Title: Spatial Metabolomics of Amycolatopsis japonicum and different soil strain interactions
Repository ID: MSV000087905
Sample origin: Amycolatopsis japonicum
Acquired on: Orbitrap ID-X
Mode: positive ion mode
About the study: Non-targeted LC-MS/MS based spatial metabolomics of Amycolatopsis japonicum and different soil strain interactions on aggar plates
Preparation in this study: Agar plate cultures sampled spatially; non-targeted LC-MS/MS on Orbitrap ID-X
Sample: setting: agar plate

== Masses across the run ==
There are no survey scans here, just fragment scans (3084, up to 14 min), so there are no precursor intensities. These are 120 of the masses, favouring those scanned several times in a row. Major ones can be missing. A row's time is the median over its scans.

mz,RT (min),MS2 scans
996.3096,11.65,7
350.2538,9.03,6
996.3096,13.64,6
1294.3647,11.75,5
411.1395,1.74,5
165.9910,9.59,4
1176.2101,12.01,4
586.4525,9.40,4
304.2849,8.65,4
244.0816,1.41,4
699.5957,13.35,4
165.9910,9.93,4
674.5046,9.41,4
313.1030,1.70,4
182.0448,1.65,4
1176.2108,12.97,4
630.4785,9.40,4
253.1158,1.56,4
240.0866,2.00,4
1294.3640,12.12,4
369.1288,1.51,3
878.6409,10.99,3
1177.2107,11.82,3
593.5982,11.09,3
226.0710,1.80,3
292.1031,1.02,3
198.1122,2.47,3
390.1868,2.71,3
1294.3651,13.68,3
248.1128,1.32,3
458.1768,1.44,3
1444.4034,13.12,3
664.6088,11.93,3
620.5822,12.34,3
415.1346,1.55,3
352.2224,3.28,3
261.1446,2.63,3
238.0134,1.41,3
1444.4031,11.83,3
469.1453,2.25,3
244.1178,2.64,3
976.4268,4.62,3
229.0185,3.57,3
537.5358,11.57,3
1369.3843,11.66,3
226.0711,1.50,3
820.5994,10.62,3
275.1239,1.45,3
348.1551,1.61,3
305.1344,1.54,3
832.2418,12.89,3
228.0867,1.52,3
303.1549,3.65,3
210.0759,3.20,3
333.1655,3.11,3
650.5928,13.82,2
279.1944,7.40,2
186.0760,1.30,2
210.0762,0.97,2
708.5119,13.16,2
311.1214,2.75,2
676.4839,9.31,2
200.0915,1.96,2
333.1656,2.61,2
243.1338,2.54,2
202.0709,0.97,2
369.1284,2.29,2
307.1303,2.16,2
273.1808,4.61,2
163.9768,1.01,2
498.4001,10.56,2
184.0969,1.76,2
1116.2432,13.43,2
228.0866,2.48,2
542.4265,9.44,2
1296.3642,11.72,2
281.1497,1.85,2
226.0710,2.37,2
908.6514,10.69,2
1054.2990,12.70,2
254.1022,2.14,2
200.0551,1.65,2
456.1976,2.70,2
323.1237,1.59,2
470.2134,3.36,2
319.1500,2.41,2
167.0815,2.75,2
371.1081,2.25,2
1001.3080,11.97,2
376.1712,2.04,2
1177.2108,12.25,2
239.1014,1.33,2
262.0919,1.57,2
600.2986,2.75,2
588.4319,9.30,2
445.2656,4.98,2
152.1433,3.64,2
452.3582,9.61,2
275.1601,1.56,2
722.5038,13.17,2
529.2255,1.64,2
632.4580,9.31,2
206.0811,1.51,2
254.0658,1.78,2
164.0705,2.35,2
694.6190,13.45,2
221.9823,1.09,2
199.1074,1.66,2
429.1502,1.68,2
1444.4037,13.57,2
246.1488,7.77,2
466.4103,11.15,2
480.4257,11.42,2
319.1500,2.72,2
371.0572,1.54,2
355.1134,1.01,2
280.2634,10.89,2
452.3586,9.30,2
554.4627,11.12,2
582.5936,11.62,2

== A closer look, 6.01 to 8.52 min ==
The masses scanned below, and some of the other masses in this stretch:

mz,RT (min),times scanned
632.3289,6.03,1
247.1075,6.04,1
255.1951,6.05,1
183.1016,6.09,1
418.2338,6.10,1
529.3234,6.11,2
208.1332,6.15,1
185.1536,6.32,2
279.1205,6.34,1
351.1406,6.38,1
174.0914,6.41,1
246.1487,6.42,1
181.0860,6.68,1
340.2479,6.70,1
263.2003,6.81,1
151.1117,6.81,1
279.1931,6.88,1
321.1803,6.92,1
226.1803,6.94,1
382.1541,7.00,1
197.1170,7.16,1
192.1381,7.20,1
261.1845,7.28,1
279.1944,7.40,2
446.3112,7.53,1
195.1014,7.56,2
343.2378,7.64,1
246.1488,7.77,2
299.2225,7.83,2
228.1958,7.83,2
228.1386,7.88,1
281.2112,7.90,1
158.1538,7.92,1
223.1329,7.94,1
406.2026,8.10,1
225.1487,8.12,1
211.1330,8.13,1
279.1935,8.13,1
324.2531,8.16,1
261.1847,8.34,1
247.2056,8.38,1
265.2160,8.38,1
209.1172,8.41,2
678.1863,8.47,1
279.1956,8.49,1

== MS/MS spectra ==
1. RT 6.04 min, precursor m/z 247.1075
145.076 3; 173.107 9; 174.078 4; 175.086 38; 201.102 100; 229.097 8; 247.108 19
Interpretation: Ion C13H15N2O3+, likely [M+H]+ of C13H14N2O3; structure open.
Structure candidates for C13H14N2O3 [M+H]+, most likely first: Cc1nc2cccc(OC(C)C(=O)O)c2nc1C (in silico), p=0.06 | 2-[(6-methoxyquinolin-8-yl)amino]propanoic acid, COc1cc(NC(C)C(=O)O)c2ncccc2c1, p=0.04 | other, p=0.90
Assigned peaks: 247.108 precursor | 229.097 C13H13N2O2+ (H2O lost) | 201.102 C12H13N2O+ (CH2O2 lost) | 175.086 C10H11N2O+ (C3H4O2 lost) | 173.107 C11H13N2+ (C2H2O3 lost)

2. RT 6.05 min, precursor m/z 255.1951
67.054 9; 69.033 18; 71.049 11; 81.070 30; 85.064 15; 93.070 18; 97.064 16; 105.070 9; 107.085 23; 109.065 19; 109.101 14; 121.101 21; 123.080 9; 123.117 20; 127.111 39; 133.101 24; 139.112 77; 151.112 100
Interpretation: Ion formula C15H27O3+; adduct and structure open.
Assigned peaks: 151.112 C10H15O+ | 139.112 C9H15O+ | 133.101 C10H13+ | 127.111 C8H15O+ | 123.117 C9H15+ | 123.080 C8H11O+ | 121.101 C9H13+ | 109.101 C8H13+ | 109.065 C7H9O+ | 107.085 C8H11+ | 105.070 C8H9+ | 97.064 C6H9O+ | 93.070 C7H9+ | 85.064 C5H9O+ | 81.070 C6H9+ | 71.049 C4H7O+ | 69.033 C4H5O+ | 67.054 C5H7+

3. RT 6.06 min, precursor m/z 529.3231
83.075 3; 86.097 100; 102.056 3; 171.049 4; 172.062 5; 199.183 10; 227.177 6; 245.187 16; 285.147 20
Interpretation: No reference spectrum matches. No confident formula. Fragments with one fitting formula: 172.062 C8H6N5+, 86.097 C5H12N+. Possible markers: 86.097 (leucine or isoleucine immonium).

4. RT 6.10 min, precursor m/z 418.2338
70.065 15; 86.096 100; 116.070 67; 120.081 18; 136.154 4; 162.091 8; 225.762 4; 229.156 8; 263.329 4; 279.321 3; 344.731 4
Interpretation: Ion C22H32N3O5+, likely [M+H]+ of C22H31N3O5; structure open.
Structure candidates for C22H31N3O5 [M+H]+, most likely first: CC(=O)NC(Cc1ccccc1)C(=O)NC(CC(C)C)C(=O)N1CCCC1C(=O)O (in silico), p=0.10 | other, p=0.90
Assigned peaks: 162.091 C10H12NO+ | 120.081 C8H10N+ | 116.070 C5H10NO2+ | 86.096 C5H12N+ | 70.065 C4H8N+

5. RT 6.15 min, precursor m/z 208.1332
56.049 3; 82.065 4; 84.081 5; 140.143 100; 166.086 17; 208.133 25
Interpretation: Ion formula C12H18NO2+; adduct and structure open.
Assigned peaks: 208.133 precursor | 166.086 C9H12NO2+ (C3H6 lost) | 84.081 C5H10N+

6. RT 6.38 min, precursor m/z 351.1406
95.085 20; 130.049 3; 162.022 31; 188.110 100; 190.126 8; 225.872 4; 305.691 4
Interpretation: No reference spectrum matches. Candidate ion formulas, none certain: C14H27N2O4S2+, score 0.36. Fragments with one fitting formula: 95.085 C7H11+.

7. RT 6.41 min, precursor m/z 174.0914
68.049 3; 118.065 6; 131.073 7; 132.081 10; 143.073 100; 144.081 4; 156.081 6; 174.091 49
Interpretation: Ion formula C11H12NO+; adduct and structure open.
Assigned peaks: 174.091 precursor | 156.081 C11H10N+ (H2O lost) | 144.081 C10H10N+ (CH2O lost) | 143.073 C10H9N+• | 132.081 C9H10N+ (C2H2O lost) | 118.065 C8H8N+ (C3H4O lost)

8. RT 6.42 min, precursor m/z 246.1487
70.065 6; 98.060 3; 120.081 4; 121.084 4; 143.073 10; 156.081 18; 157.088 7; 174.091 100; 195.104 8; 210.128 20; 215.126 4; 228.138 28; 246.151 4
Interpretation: Ion formula C15H20NO2+; adduct and structure open. Likely class: Indoles and derivatives.
Assigned peaks: 246.151 precursor | 228.138 C15H18NO+ (H2O lost) | 210.128 C15H16N+ (2 H2O lost) | 174.091 C11H12NO+ (C4H8O lost) | 156.081 C11H10N+ (C4H10O2 lost) | 143.073 C10H9N+• | 70.065 C4H8N+

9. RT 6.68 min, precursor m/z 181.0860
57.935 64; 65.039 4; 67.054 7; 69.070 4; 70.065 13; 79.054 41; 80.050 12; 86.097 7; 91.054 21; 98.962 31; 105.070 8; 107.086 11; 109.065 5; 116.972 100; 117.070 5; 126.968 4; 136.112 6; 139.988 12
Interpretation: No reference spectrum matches. No confident formula. Mass differences fit C2H2O3 to 107.086. Fragments with one fitting formula: 117.070 C9H9+, 107.086 C8H11+, 105.070 C8H9+, 91.054 C7H7+, 79.054 C6H7+, 70.065 C4H8N+, 67.054 C5H7+. Possible markers: 91.054 (benzyl or tropylium).

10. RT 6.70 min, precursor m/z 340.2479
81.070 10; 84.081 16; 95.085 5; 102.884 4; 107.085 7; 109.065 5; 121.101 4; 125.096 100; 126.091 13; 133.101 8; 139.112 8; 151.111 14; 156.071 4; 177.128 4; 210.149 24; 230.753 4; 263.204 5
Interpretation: Ion formula C19H34NO4+; adduct and structure open.
Assigned peaks: 210.149 C12H20NO2+ | 177.128 C12H17O+ | 151.111 C10H15O+ | 139.112 C9H15O+ | 133.101 C10H13+ | 126.091 C7H12NO+ | 125.096 C8H13O+ | 121.101 C9H13+ | 109.065 C7H9O+ | 107.085 C8H11+ | 95.085 C7H11+ | 84.081 C5H10N+ | 81.070 C6H9+

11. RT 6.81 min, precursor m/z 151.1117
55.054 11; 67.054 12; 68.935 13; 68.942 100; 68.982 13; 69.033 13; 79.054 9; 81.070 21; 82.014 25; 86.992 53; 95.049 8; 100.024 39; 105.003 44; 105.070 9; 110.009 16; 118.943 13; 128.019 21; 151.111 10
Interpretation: Ion formula C10H15O+; adduct and structure open. Much of the strong signal is not assigned to this ion.

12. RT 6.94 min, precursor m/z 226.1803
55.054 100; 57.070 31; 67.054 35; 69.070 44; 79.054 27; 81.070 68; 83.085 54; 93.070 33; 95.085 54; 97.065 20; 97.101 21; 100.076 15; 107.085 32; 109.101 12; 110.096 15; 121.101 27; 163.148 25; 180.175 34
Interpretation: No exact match. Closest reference: FA 13:1;O2 ([M+H-H2O]+ 227.1642), shifted by -0.9840 (+HN -O). 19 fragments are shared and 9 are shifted. Ion formula C13H24NO2+. Reads as O replaced by NH (such as acid to amide). Treat the relationship as a lead only.
Assigned peaks: 180.175 C12H22N+ (CH2O2 lost) | 163.148 C12H19+ (CH5NO2 lost) | 121.101 C9H13+ | 110.096 C7H12N+ | 109.101 C8H13+ | 107.085 C8H11+ | 100.076 C5H10NO+ | 97.101 C7H13+ | 97.065 C6H9O+ | 95.085 C7H11+ | 93.070 C7H9+ | 83.085 C6H11+ | 81.070 C6H9+ | 79.054 C6H7+ | 69.070 C5H9+ | 67.054 C5H7+ | 57.070 C4H9+ | 55.054 C4H7+

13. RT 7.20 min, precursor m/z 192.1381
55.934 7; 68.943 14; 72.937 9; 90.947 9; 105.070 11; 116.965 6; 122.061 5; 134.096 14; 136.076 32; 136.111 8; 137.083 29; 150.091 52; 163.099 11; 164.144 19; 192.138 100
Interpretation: Ion C12H18NO+, likely [M+H]+ of C12H17NO; structure open.
Structure candidates for C12H17NO [M+H]+, most likely first: 2,2,6,7-tetramethyl-3H-1-benzofuran-5-amine, Cc1c(N)cc2c(c1C)OC(C)(C)C2, p=0.17 | other, p=0.83
Assigned peaks: 192.138 precursor | 164.144 C11H18N+ (CO lost) | 163.099 C10H13NO+• | 150.091 C9H12NO+ (C3H6 lost) | 137.083 C8H11NO+• | 136.111 C9H14N+ (C3H4O lost) | 136.076 C8H10NO+ (C4H8 lost) | 134.096 C9H12N+ (C3H6O lost) | 105.070 C8H9+ (C4H9NO lost)

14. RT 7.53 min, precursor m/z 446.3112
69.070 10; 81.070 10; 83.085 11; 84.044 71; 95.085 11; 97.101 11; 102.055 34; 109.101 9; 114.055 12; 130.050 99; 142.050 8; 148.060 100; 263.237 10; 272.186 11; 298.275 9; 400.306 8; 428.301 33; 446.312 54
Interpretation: Ion C23H44NO7+, likely [M+H]+ of C23H43NO7; structure open. Likely class: Carboxylic acids and derivatives.
Structure candidates for C23H43NO7 [M+H]+, most likely first: CCCCCCCCC(O)C(O)CCCCCCCC(=O)NC(CCC(=O)O)C(=O)O (in silico), p=0.06 | O=C(O)CCC(NC(=O)CC(O)CCCCCCCCCCCCCCCO)C(=O)O (in silico), p=0.05 | CCCCCC(OC(=O)CCC(N)C(=O)O)C(O)CCCCCCCCCCC(=O)O, p=0.05 | other, p=0.84
Assigned peaks: 446.312 precursor | 428.301 C23H42NO6+ (H2O lost) | 400.306 C22H42NO5+ (CH2O2 lost) | 272.186 C14H26NO4+ | 263.237 C18H31O+ | 148.060 C5H10NO4+ | 142.050 C6H8NO3+ | 130.050 C5H8NO3+ | 114.055 C5H8NO2+ | 109.101 C8H13+ | 102.055 C4H8NO2+ | 97.101 C7H13+ | 95.085 C7H11+ | 84.044 C4H6NO+ | 83.085 C6H11+ | 81.070 C6H9+ | 69.070 C5H9+

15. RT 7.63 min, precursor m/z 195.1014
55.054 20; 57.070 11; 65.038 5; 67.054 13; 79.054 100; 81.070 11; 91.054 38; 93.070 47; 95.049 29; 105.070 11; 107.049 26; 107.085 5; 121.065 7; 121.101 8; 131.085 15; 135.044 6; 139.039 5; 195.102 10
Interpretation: Ion formula C11H15O3+; adduct and structure open.
Assigned peaks: 195.102 precursor | 139.039 C7H7O3+ (C4H8 lost) | 135.044 C8H7O2+ (C3H8O lost) | 131.085 C10H11+ (CH2O2 + H2O lost) | 121.101 C9H13+ (C2H2O3 lost) | 121.065 C8H9O+ (C3H6O2 lost) | 107.085 C8H11+ (C3H4O3 lost) | 107.049 C7H7O+ (C4H8O2 lost) | 105.070 C8H9+ (C3H6O3 lost) | 95.049 C6H7O+ | 93.070 C7H9+ | 91.054 C7H7+ | 81.070 C6H9+ | 79.054 C6H7+ | 67.054 C5H7+ | 65.038 C5H5+ | 57.070 C4H9+ | 55.054 C4H7+

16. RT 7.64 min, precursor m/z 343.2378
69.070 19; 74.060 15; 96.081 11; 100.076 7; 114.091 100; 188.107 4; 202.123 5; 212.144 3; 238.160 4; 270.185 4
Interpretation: Tentative composition C21H31N2O2+.
Assigned peaks: 238.160 C17H20N+ | 202.123 C13H16NO+ | 188.107 C12H14NO+ | 114.091 C6H12NO+ | 100.076 C5H10NO+ | 96.081 C6H10N+ | 74.060 C3H8NO+ | 69.070 C5H9+

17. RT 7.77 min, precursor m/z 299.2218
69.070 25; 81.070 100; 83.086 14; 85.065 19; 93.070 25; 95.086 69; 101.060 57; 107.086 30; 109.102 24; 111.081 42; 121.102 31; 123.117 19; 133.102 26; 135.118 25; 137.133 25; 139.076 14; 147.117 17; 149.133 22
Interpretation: Ion formula C17H31O4+; adduct and structure open.
Assigned peaks: 147.117 C11H15+ | 139.076 C8H11O2+ | 137.133 C10H17+ | 135.118 C10H15+ | 133.102 C10H13+ | 123.117 C9H15+ | 121.102 C9H13+ | 111.081 C7H11O+ | 109.102 C8H13+ | 107.086 C8H11+ | 101.060 C5H9O2+ | 95.086 C7H11+ | 93.070 C7H9+ | 85.065 C5H9O+ | 83.086 C6H11+ | 81.070 C6H9+ | 69.070 C5H9+

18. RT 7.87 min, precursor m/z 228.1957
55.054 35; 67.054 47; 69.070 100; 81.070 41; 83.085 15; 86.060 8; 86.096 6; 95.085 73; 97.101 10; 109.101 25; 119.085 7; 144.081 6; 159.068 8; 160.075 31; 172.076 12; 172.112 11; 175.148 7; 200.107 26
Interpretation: Ion formula C13H26NO2+; adduct and structure open. Likely class: Fatty Acyls.
Assigned peaks: 175.148 C13H19+ (2 H2O + NH3 lost) | 119.085 C9H11+ | 109.101 C8H13+ | 97.101 C7H13+ | 95.085 C7H11+ | 86.096 C5H12N+ | 86.060 C4H8NO+ | 83.085 C6H11+ | 81.070 C6H9+ | 69.070 C5H9+ | 67.054 C5H7+ | 55.054 C4H7+

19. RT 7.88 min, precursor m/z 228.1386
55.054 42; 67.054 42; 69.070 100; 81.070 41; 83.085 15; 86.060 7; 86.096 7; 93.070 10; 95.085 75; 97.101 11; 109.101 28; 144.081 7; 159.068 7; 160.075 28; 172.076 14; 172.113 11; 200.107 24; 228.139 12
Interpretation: Tentative composition C15H18NO+.
Assigned peaks: 228.139 precursor | 200.107 C13H14NO+ (C2H4 lost) | 172.113 C12H14N+ (C3H4O lost) | 172.076 C11H10NO+ (C4H8 lost) | 160.075 C10H10NO+ (C5H8 lost) | 144.081 C10H10N+ (C5H8O lost) | 109.101 C8H13+ | 97.101 C7H13+ | 95.085 C7H11+ | 93.070 C7H9+ | 86.096 C5H12N+ | 86.060 C4H8NO+ | 83.085 C6H11+ | 81.070 C6H9+ | 69.070 C5H9+ | 67.054 C5H7+ | 55.054 C4H7+

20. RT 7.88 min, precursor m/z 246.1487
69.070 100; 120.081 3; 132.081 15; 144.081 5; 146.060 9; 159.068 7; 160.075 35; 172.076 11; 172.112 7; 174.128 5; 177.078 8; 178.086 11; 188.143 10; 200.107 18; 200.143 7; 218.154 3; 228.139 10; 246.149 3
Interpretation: Ion formula C15H20NO2+; adduct and structure open.
Assigned peaks: 246.149 precursor | 228.139 C15H18NO+ (H2O lost) | 200.143 C14H18N+ (CH2O2 lost) | 200.107 C13H14NO+ (C2H6O lost) | 188.143 C13H18N+ (C2H2O2 lost) | 178.086 C10H12NO2+ (C5H8 lost) | 174.128 C12H16N+ (C3H4O2 lost) | 172.112 C12H14N+ (C3H6O2 lost) | 172.076 C11H10NO+ (C4H10O lost) | 160.075 C10H10NO+ (C5H10O lost) | 146.060 C9H8NO+ | 144.081 C10H10N+ | 132.081 C9H10N+ | 69.070 C5H9+

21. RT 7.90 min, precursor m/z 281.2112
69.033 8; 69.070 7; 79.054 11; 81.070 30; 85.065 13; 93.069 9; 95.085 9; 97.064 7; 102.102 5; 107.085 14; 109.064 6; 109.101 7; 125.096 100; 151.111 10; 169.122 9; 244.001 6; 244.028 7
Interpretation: Ion formula C17H29O3+; adduct and structure open.
Assigned peaks: 169.122 C10H17O2+ | 151.111 C10H15O+ | 125.096 C8H13O+ | 109.101 C8H13+ | 109.064 C7H9O+ | 107.085 C8H11+ | 97.064 C6H9O+ | 95.085 C7H11+ | 93.069 C7H9+ | 85.065 C5H9O+ | 81.070 C6H9+ | 79.054 C6H7+ | 69.070 C5H9+ | 69.033 C4H5O+

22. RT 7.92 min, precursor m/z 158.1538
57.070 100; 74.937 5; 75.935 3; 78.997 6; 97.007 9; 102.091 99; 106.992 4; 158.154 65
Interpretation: Ion C9H20NO+, likely [M+H]+ of C9H19NO; structure open.
Assigned peaks: 158.154 precursor | 102.091 C5H12NO+ (C4H8 lost) | 57.070 C4H9+

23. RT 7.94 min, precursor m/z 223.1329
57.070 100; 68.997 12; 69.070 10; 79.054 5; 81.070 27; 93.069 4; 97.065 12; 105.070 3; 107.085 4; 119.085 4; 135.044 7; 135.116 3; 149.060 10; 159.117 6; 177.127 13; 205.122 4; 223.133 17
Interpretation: Ion formula C13H19O3+; adduct and structure open.
Assigned peaks: 223.133 precursor | 205.122 C13H17O2+ (H2O lost) | 177.127 C12H17O+ (CH2O2 lost) | 159.117 C12H15+ (CH2O2 + H2O lost) | 149.060 C9H9O2+ (C4H10O lost) | 135.044 C8H7O2+ (C5H12O lost) | 97.065 C6H9O+ | 81.070 C6H9+ | 79.054 C6H7+ | 69.070 C5H9+ | 68.997 C3HO2+ | 57.070 C4H9+

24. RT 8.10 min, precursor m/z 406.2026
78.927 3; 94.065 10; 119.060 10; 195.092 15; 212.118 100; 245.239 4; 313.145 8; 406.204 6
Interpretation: Ion formula C26H24N5+; adduct and structure open.
Assigned peaks: 406.204 precursor | 313.145 C20H17N4+ (C6H7N lost) | 212.118 C13H14N3+ | 195.092 C13H11N2+ | 119.060 C7H7N2+ | 94.065 C6H8N+

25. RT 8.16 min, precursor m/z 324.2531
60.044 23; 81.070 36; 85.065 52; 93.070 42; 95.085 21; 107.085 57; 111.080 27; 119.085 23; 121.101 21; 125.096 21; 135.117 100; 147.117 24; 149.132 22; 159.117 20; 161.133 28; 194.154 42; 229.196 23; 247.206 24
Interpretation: Ion C19H34NO3+, likely [M+H]+ of C19H33NO3; structure open.
Assigned peaks: 247.206 C17H27O+ (C2H7NO2 lost) | 229.196 C17H25+ | 194.154 C12H20NO+ | 161.133 C12H17+ | 159.117 C12H15+ | 149.132 C11H17+ | 147.117 C11H15+ | 135.117 C10H15+ | 125.096 C8H13O+ | 121.101 C9H13+ | 119.085 C9H11+ | 111.080 C7H11O+ | 107.085 C8H11+ | 95.085 C7H11+ | 93.070 C7H9+ | 85.065 C5H9O+ | 81.070 C6H9+ | 60.044 C2H6NO+

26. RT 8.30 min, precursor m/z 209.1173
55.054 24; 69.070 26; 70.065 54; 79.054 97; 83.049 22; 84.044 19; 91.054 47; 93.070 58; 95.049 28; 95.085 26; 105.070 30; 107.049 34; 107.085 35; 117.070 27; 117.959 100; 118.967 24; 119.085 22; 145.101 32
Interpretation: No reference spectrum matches. No confident formula. Mass differences fit CH2O2 + H2O to 145.101. Fragments with one fitting formula: 145.101 C11H13+, 119.085 C9H11+, 117.070 C9H9+, 107.085 C8H11+, 107.049 C7H7O+, 105.070 C8H9+, 95.085 C7H11+, 95.049 C6H7O+, 93.070 C7H9+, 91.054 C7H7+, 83.049 C5H7O+, 79.054 C6H7+, 70.065 C4H8N+, 69.070 C5H9+, 55.054 C4H7+. Possible markers: 91.054 (benzyl or tropylium), 70.065 (proline immonium).

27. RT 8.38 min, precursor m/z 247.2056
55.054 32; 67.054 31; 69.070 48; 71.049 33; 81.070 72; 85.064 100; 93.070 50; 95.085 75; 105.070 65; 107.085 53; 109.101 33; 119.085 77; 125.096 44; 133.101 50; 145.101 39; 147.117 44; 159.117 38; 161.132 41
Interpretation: Ion formula C17H27O+; adduct and structure open.
Assigned peaks: 161.132 C12H17+ (C5H10O lost) | 159.117 C12H15+ (C5H12O lost) | 147.117 C11H15+ | 145.101 C11H13+ | 133.101 C10H13+ | 125.096 C8H13O+ | 119.085 C9H11+ | 109.101 C8H13+ | 107.085 C8H11+ | 105.070 C8H9+ | 95.085 C7H11+ | 93.070 C7H9+ | 85.064 C5H9O+ | 81.070 C6H9+ | 71.049 C4H7O+ | 69.070 C5H9+ | 67.054 C5H7+ | 55.054 C4H7+

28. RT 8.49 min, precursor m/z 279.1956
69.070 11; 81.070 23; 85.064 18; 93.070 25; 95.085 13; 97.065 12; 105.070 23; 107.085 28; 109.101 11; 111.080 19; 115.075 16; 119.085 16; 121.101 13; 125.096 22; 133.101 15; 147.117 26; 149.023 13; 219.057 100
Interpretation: Ion formula C17H27O3+; adduct and structure open.
Assigned peaks: 147.117 C11H15+ | 133.101 C10H13+ | 125.096 C8H13O+ | 121.101 C9H13+ | 119.085 C9H11+ | 115.075 C6H11O2+ | 111.080 C7H11O+ | 109.101 C8H13+ | 107.085 C8H11+ | 105.070 C8H9+ | 97.065 C6H9O+ | 95.085 C7H11+ | 93.070 C7H9+ | 85.064 C5H9O+ | 81.070 C6H9+ | 69.070 C5H9+

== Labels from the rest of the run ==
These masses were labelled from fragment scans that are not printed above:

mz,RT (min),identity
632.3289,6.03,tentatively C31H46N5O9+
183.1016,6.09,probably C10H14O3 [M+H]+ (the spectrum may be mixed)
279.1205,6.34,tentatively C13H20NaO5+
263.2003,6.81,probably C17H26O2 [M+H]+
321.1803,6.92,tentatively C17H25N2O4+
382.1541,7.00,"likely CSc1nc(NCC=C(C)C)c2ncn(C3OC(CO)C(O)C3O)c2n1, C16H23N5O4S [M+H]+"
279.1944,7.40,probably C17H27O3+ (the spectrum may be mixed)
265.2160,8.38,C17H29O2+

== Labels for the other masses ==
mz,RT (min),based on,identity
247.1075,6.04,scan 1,probably C13H14N2O3 [M+H]+
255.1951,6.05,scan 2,C15H27O3+
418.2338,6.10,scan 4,probably C22H31N3O5 [M+H]+
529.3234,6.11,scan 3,unlabelled
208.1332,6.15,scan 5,C12H18NO2+
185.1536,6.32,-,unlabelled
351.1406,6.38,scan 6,unlabelled
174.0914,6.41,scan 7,C11H12NO+
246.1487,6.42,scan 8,C15H20NO2+
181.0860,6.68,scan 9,unlabelled
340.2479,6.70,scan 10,C19H34NO4+
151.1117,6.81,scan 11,probably C10H15O+ (the spectrum may be mixed)
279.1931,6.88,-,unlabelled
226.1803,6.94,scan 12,C13H24NO2+
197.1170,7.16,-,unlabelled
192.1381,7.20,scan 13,probably C12H17NO [M+H]+
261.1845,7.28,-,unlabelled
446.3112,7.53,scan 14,probably C23H43NO7 [M+H]+
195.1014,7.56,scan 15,C11H15O3+
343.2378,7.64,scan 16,tentatively C21H31N2O2+
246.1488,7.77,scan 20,C15H20NO2+
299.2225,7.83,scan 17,C17H31O4+
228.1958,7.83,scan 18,C13H26NO2+
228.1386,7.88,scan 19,tentatively C15H18NO+
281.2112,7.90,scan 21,C17H29O3+
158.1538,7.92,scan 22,probably C9H19NO [M+H]+
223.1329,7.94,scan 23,C13H19O3+
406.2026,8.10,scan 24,C26H24N5+
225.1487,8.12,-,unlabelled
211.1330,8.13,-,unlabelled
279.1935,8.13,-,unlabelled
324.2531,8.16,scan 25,probably C19H33NO3 [M+H]+
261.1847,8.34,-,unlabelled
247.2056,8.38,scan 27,C17H27O+
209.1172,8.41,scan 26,unlabelled
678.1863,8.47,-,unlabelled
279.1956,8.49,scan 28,C17H27O3+